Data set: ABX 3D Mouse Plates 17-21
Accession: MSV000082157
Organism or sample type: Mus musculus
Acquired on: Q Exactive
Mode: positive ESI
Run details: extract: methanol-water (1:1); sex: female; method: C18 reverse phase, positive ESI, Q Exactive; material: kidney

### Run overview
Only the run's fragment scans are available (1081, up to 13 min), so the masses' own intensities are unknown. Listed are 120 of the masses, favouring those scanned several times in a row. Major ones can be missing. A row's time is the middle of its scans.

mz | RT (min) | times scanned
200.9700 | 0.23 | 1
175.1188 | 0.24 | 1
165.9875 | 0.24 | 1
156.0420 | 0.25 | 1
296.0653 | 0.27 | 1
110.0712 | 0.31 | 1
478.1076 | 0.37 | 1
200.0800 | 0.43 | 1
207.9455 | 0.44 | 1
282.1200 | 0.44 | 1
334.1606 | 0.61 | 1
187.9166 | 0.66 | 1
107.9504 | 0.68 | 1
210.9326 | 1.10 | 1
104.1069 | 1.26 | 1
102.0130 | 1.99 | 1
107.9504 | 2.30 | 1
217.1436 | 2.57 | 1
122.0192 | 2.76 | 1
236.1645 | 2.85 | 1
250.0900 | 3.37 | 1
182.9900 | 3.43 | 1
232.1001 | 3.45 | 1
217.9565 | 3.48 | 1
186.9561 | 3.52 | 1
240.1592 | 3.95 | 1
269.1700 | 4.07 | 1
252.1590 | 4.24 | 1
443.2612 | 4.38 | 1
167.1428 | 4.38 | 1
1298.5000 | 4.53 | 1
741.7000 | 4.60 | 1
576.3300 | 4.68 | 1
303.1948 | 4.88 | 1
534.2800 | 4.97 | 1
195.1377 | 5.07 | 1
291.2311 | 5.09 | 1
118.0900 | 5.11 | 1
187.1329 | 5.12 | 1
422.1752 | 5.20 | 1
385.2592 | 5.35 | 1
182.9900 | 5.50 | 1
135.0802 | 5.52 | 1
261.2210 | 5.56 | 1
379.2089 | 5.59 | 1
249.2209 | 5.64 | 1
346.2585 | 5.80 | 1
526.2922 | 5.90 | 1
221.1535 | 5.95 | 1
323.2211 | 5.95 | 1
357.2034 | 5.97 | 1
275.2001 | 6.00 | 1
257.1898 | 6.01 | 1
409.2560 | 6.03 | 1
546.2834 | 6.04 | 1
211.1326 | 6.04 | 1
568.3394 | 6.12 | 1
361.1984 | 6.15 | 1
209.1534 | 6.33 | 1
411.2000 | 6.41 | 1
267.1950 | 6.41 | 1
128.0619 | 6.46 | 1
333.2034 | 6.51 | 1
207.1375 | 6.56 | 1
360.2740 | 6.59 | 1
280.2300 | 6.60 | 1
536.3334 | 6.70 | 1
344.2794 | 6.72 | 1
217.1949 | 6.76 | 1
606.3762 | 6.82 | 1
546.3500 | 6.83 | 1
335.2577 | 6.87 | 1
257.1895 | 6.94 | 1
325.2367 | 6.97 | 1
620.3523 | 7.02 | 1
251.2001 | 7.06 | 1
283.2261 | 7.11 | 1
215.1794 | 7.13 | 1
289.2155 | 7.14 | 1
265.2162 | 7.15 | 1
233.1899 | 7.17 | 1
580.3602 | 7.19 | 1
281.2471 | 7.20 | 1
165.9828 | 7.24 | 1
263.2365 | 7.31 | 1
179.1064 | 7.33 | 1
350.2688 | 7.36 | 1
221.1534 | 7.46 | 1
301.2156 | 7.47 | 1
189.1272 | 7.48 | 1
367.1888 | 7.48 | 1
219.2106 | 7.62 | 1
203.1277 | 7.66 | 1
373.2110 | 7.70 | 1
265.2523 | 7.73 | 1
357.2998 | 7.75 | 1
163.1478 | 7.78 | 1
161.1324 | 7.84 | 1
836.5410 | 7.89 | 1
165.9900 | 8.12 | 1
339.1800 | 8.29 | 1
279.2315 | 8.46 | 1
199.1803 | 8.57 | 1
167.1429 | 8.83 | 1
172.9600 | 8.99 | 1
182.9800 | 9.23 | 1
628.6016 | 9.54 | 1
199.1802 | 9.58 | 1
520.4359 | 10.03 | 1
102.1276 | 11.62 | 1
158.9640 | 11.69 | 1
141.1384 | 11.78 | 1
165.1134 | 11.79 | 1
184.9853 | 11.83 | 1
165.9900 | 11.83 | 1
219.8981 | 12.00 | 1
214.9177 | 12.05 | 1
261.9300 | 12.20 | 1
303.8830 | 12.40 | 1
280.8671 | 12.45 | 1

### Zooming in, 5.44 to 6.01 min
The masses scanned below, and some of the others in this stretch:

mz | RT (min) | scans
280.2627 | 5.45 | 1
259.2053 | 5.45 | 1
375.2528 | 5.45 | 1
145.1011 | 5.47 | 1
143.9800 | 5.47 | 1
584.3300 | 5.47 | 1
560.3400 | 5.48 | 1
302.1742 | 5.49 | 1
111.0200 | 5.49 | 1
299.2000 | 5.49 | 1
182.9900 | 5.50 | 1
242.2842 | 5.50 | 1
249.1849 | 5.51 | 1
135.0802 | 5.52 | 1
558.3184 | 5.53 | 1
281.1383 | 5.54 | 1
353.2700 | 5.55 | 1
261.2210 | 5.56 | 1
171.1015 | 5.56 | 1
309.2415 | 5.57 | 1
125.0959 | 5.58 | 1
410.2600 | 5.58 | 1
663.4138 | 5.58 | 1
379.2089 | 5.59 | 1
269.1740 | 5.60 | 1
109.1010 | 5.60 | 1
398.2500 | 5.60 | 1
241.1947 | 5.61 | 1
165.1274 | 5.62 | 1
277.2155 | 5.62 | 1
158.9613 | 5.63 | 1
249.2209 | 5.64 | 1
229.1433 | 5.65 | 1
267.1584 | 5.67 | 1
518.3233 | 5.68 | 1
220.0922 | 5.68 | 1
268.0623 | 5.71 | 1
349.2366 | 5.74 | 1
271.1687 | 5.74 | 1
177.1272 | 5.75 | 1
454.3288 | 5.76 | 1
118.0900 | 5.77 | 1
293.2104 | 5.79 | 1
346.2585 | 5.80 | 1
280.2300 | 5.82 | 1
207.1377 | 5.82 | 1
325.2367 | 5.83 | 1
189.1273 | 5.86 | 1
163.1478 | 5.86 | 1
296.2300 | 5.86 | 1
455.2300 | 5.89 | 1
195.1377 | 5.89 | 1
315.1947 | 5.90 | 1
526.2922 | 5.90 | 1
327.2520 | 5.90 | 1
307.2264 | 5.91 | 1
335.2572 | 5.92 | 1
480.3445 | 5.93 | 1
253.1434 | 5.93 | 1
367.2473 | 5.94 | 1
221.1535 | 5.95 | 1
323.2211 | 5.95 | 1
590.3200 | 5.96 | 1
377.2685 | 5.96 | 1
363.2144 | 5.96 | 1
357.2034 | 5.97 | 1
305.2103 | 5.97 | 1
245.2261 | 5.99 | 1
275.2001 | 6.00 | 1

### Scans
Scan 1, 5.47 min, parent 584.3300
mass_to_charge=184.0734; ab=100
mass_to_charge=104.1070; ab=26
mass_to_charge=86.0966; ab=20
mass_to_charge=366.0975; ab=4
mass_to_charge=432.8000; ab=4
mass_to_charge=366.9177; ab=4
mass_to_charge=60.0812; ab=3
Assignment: Low-mass fragments fit 104.1070 C5H14NO+, 86.0966 C5H12N+. Commonly read as 104.1070 (choline), though other structures fit. Formula: undetermined. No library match.

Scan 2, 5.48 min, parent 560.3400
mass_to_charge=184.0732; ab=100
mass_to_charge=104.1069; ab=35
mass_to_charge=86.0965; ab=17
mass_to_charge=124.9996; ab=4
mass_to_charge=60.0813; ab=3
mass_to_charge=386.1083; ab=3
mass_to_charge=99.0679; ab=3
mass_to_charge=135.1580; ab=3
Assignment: Low-mass fragments fit 104.1069 C5H14NO+, 86.0965 C5H12N+. Commonly read as 104.1069 (choline), though other structures fit. Ranked ion formulas (unconfirmed): C26H51NNaO10+, score 0.30. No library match.

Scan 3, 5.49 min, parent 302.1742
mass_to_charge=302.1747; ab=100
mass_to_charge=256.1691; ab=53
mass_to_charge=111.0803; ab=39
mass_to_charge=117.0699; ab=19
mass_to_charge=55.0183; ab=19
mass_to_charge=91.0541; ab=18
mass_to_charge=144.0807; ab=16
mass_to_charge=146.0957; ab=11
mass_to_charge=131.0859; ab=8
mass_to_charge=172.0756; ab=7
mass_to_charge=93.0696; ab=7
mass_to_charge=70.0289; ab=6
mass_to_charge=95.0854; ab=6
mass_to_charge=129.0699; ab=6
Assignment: Precursor loses CH2O2 to 256.1691. Tentative composition C18H24NO3+. This scan alone may not settle the call. Confidence 0.77.

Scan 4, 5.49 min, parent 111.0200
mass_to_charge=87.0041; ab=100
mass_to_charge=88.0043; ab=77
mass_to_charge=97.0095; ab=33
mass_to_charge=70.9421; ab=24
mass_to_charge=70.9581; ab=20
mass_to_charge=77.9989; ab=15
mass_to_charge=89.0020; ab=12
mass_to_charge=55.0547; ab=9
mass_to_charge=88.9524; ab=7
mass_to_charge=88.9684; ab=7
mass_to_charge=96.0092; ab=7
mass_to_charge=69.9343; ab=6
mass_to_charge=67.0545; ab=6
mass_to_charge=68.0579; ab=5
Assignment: Formula: undetermined. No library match.

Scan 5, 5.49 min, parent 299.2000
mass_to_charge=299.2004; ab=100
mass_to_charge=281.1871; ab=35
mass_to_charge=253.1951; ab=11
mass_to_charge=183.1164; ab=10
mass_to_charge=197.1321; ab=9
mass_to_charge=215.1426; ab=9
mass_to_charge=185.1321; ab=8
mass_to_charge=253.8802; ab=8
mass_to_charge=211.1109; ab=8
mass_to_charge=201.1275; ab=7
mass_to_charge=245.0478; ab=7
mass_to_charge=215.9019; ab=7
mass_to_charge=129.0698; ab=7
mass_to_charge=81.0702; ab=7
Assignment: Precursor loses CH2O2 to 253.1951. The ion is C20H27O2+. Confidence 0.99.

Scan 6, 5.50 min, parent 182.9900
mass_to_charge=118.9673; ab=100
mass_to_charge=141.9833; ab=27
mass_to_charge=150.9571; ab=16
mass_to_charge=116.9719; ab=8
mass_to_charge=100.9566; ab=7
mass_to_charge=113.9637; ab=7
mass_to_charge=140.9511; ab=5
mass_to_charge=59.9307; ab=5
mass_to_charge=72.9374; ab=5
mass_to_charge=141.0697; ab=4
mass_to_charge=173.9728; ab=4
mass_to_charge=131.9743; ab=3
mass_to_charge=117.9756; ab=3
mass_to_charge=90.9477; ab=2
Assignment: Reads as inorganic or metal-containing ion. Confidence 0.80.

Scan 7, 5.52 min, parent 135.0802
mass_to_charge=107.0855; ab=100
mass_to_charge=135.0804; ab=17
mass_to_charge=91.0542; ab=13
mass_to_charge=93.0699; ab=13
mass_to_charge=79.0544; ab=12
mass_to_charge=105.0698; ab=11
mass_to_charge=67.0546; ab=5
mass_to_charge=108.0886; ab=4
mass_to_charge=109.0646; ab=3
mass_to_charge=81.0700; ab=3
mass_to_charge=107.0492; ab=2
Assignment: The ion is C9H11O+. Confidence 1.00.

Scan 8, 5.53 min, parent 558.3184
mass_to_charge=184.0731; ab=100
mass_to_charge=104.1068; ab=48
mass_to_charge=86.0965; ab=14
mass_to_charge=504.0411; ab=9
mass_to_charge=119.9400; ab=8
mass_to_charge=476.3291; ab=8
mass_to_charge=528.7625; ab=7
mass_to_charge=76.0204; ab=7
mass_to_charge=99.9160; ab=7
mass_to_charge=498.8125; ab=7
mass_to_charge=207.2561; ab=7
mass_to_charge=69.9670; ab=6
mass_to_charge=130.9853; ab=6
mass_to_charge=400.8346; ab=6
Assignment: A weak lead: LPC 20:5;O, C28H48NO8P, [M+H]+. Confidence 0.64.

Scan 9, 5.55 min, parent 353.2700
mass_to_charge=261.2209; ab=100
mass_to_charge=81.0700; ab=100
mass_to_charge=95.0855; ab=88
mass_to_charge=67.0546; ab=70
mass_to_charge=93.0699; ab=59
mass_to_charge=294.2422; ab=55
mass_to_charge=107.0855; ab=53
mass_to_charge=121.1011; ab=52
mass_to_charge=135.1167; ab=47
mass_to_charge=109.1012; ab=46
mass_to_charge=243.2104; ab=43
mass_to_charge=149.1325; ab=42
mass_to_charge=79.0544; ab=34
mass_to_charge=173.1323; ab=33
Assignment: A weak lead: MG 18:3, C21H36O4, [M+H]+. Confidence 0.57.

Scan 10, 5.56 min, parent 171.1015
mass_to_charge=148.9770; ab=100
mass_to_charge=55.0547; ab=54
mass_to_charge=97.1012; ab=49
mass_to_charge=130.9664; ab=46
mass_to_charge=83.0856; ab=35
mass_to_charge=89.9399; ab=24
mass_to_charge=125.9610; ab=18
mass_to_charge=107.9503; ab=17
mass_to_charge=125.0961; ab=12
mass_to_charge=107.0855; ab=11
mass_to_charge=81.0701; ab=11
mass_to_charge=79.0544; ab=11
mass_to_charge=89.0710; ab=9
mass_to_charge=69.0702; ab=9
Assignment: Precursor loses CH2O2 to 125.0961, CH2O2 + H2O to 107.0855, C2H2O3 to 97.1012. The ion is C9H15O3+. This ion alone may not settle the call. Some main peaks are unassigned, so the spectrum may be mixed.

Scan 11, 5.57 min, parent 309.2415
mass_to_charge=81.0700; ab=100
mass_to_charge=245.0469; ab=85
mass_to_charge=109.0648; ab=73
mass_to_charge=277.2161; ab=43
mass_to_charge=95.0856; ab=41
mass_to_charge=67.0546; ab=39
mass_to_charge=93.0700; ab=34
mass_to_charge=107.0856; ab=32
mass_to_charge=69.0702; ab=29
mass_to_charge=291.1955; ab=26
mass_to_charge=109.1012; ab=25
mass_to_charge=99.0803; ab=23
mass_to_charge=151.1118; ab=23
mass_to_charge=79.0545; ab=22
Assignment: Precursor loses CH4O to 277.2161. Tentative composition C19H33O3+. Confidence 0.88.

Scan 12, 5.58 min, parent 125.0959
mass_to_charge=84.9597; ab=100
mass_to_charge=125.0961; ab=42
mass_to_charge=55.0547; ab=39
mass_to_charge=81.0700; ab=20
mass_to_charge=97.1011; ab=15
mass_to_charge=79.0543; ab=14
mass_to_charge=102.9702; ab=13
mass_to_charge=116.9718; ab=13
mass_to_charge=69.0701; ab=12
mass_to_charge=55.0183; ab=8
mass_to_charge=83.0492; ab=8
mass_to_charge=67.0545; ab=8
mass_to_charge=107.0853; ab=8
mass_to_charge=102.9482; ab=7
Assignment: Precursor loses CO to 97.1011, C2H6O to 79.0543. The ion is C8H13O+.

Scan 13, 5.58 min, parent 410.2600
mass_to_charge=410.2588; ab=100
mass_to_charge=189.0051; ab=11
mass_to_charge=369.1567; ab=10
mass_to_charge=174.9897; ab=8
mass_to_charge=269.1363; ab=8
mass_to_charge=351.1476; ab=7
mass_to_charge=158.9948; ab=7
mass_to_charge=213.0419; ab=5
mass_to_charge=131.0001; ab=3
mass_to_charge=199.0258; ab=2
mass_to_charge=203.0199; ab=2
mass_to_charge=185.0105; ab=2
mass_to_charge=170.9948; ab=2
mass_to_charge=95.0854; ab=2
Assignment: Low-mass fragments fit 95.0854 C7H11+. Formula: undetermined. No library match.

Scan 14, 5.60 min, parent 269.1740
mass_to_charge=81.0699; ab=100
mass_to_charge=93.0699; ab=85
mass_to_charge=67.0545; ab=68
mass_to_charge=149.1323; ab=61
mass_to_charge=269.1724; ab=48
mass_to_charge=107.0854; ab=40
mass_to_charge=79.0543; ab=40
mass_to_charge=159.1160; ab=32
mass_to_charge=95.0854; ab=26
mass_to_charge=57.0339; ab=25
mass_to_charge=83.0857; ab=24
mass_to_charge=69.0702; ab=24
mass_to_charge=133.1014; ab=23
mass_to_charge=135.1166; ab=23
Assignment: The ion is C15H25O4+. Confidence 1.00.

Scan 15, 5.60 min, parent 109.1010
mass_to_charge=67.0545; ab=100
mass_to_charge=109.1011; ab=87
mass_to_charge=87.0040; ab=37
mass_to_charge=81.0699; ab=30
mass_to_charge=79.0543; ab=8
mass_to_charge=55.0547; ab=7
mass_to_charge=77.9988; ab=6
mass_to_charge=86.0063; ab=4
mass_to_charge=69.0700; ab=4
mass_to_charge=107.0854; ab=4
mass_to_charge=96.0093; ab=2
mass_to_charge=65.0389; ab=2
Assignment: The ion is C8H13+. Confidence 1.00.

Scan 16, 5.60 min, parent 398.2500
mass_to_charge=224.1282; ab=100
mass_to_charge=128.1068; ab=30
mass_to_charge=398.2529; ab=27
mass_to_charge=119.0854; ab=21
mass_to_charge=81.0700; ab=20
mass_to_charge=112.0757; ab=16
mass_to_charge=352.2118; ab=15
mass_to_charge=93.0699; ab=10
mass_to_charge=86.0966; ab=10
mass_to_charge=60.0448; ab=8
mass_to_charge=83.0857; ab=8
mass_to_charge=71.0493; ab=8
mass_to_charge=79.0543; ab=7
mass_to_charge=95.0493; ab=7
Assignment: Low-mass fragments fit 128.1068 C7H14NO+, 119.0854 C9H11+, 112.0757 C6H10NO+, 93.0699 C7H9+, 81.0700 C6H9+. Formula: undetermined. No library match.

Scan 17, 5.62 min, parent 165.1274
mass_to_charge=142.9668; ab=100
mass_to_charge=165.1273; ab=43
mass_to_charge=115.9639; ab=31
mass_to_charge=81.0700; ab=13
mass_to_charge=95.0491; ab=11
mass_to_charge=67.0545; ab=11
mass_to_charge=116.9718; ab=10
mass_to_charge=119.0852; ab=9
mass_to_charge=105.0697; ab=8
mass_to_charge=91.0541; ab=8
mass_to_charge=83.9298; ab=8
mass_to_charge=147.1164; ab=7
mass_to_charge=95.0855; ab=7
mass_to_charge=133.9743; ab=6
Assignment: Tentative composition C11H17O+. Some main peaks are unassigned, so the spectrum may be mixed.

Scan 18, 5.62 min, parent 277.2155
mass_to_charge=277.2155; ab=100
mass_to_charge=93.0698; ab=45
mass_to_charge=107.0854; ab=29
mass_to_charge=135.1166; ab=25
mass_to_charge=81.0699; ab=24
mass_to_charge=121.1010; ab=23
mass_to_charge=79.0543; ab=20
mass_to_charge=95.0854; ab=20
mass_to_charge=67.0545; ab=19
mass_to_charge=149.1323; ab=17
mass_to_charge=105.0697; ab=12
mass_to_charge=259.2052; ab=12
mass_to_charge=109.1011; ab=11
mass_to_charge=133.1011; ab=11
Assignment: The ion is C18H29O2+. Confidence 1.00.

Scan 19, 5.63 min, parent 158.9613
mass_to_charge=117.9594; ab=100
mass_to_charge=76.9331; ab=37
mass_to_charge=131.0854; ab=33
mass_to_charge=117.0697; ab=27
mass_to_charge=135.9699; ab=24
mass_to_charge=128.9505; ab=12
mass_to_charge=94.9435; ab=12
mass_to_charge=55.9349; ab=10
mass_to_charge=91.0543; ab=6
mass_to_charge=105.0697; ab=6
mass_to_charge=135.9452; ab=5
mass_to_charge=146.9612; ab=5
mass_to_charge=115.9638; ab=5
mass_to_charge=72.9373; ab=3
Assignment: Reads as inorganic or metal-containing ion. Confidence 0.80.

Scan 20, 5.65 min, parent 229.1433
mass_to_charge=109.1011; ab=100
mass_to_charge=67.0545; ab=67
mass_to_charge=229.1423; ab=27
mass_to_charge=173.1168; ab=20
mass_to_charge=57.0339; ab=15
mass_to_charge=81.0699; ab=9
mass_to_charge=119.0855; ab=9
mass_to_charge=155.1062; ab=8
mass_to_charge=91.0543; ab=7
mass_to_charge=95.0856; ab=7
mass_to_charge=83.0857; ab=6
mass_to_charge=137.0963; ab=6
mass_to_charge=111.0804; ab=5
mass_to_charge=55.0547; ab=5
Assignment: Ion C12H21O4+, likely [M+H]+ of C12H20O4; structure open. Confidence 0.96.

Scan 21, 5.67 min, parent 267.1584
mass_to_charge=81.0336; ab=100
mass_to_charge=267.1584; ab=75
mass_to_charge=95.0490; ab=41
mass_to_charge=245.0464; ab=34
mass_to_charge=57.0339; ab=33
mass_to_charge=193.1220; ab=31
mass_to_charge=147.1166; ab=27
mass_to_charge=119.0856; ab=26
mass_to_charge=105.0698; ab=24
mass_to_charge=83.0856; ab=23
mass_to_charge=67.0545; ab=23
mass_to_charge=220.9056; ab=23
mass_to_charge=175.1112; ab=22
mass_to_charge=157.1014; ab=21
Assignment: Ion C15H23O4+, likely [M+H]+ of C15H22O4; structure open. Confidence 0.74.
Ranked candidates for C15H22O4 [M+H]+: O=C(CCCCCCCc1ccco1)OCC1CO1 (in silico), p=0.14 | other, p=0.86

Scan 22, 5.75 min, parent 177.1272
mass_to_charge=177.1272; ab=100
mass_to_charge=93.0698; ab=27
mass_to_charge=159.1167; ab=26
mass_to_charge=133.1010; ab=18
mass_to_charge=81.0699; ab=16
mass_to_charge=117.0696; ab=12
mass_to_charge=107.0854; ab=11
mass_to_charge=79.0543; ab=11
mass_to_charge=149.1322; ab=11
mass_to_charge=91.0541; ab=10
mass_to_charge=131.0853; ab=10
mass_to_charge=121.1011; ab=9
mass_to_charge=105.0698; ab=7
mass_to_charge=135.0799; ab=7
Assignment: The ion is C12H17O+. Confidence 1.00.

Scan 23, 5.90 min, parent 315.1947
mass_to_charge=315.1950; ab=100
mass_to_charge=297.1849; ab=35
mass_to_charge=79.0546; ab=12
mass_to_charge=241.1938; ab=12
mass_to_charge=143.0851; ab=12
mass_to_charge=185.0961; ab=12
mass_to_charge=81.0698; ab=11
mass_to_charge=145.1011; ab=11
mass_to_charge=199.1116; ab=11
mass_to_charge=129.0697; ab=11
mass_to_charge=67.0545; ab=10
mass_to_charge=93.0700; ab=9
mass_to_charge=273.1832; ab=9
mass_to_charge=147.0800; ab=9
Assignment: The ion is C20H27O3+. Confidence 0.99.
Ranked candidates for C20H28O4 [M+H-H2O]+: CCCCCC(=O)C=CC1C=CC(=O)C1CC=CCCCC(=O)O, p=0.17 | CCCCCC(O)C=CC1C(=O)C=C2OC(=O)CCCC=CCC21, p=0.07 | other, p=0.76

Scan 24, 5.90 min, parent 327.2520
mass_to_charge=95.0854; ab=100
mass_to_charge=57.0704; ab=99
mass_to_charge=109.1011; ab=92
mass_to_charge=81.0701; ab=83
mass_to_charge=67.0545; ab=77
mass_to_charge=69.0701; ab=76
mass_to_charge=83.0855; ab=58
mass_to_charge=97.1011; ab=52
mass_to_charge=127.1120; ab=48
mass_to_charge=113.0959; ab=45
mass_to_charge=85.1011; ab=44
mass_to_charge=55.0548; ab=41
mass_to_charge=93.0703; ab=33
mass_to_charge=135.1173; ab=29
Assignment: Formula C19H34O4, ion [M+H]+. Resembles Neodihydroprotolichesterinic acid (CC1C(=O)OC(CCCCCCCCCC(C)(C)C)C1C(=O)O) but not peak for peak; possibly an isomer. The spectrum does not separate it from Avocadyne Acetate (C#CCCCCCCCCCCCC(O)CC(O)COC(C)=O).

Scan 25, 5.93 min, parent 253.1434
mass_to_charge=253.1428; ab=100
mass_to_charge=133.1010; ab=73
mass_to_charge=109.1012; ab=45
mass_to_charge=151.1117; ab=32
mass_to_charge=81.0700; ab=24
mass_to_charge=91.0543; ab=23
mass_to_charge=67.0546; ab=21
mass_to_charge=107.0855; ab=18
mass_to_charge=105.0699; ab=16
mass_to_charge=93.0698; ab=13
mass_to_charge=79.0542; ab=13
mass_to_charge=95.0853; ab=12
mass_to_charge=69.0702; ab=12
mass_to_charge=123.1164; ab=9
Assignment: Level 3: related to the [M+H]+ ion of Jasmonic acid, CCC=CCC1C(=O)CCC1CC(=O)O, with +C2H2O (+42.0106 Da). Ion C14H21O4+, neutral C14H20O4. Treat the relationship as a lead only.

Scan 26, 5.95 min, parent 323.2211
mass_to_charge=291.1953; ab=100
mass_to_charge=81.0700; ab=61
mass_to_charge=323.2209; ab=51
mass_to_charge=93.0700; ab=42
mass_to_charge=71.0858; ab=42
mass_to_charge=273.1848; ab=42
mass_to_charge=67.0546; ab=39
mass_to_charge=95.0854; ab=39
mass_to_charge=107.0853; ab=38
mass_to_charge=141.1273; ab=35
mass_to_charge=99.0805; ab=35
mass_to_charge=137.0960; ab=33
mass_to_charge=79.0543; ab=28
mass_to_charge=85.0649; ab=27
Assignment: The ion is C19H31O4+. Confidence 1.00.

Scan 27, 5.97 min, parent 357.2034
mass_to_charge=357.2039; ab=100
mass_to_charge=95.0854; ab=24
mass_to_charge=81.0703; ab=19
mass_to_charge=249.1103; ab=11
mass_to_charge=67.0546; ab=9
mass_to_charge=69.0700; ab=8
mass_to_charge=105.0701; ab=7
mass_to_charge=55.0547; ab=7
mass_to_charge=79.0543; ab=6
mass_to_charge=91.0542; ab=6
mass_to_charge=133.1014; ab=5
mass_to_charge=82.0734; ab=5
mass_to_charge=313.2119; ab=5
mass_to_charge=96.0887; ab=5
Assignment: Ion C20H30NaO4+, likely [M+Na]+ of C20H30O4; structure open. Confidence 0.94.
Ranked candidates for C20H30O4 [M+Na]+: CCCCCC1C=CC2OC3CC(O3)C2CC=CCCCC(=O)O1, p=0.06 | topsentolide B2, CCC=CCC=CCC(O)C(O)C=CC1CC=CCCCC(=O)O1, p=0.05 | CCC=CCC=CCC(O)C=CC(O)C1CC1C1CCCC(=O)O1, p=0.04 | other, p=0.85

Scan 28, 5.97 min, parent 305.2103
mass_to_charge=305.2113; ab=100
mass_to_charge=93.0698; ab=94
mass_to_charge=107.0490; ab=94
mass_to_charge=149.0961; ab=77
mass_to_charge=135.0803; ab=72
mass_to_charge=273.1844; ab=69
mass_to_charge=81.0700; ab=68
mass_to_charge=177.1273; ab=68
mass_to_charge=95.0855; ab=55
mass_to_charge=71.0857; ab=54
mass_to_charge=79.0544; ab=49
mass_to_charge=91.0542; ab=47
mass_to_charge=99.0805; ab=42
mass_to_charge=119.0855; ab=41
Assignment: Level 3: related to FA 18:4, with +CO (+27.9949 Da). So [M+H]+ of C19H28O3. The link is tentative.

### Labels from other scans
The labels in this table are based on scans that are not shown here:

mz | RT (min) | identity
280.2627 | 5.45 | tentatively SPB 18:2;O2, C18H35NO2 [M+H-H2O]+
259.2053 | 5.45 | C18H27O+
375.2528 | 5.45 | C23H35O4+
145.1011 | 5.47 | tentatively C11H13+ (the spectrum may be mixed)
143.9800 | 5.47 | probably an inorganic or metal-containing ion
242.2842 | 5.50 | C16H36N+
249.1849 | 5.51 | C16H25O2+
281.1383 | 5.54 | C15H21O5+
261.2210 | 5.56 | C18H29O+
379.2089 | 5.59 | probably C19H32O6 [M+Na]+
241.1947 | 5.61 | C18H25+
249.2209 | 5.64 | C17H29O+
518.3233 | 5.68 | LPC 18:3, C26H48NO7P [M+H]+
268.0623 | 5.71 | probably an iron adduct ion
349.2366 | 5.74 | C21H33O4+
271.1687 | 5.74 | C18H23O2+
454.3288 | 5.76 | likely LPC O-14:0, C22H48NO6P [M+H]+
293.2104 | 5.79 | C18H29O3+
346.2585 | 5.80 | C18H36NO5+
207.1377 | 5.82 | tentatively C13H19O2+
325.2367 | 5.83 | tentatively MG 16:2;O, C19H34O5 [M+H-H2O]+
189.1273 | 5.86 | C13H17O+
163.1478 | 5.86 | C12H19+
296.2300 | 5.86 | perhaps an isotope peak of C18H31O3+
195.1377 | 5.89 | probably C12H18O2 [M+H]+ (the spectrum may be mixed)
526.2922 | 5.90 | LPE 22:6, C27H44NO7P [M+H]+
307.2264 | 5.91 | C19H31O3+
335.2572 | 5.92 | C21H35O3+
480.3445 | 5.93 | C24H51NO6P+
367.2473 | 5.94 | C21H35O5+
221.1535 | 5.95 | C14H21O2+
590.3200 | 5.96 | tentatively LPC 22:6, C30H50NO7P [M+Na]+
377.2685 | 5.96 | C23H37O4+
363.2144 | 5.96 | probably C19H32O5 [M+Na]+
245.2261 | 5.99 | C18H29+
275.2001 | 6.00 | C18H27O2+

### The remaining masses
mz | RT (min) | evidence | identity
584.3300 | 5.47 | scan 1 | unassigned
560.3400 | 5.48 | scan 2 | unassigned
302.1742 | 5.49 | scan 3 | tentatively C18H24NO3+
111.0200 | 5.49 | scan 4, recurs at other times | unassigned (perhaps background, or a peak's tail)
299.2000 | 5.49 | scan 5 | C20H27O2+
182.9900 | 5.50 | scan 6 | probably an inorganic or metal-containing ion
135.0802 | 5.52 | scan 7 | C9H11O+
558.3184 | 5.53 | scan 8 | tentatively LPC 20:5;O, C28H48NO8P [M+H]+
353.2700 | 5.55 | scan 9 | tentatively MG 18:3, C21H36O4 [M+H]+
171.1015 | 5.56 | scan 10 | probably C9H15O3+ (the spectrum may be mixed)
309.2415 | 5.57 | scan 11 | tentatively C19H33O3+
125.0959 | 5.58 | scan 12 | probably C8H13O+
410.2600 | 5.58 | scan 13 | unassigned
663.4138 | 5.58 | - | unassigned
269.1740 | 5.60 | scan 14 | C15H25O4+
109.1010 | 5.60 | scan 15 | C8H13+
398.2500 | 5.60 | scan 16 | unassigned
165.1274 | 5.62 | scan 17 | tentatively C11H17O+ (the spectrum may be mixed)
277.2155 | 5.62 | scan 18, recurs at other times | C18H29O2+ (perhaps background, or a peak's tail)
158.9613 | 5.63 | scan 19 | probably an inorganic or metal-containing ion
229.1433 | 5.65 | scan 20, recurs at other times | probably C12H20O4 [M+H]+ (perhaps background, or a peak's tail)
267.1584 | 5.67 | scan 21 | probably C15H22O4 [M+H]+
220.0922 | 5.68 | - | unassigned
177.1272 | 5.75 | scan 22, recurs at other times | C12H17O+ (perhaps background, or a peak's tail)
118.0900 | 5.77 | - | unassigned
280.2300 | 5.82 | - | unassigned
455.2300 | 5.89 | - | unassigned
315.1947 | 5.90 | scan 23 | C20H27O3+
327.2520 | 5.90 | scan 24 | tentatively Neodihydroprotolichesterinic acid or an isomer, C19H34O4 [M+H]+
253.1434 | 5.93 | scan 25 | probably C14H20O4 [M+H]+
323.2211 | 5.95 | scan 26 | C19H31O4+
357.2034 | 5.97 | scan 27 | probably C20H30O4 [M+Na]+
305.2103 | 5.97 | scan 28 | probably C19H28O3 [M+H]+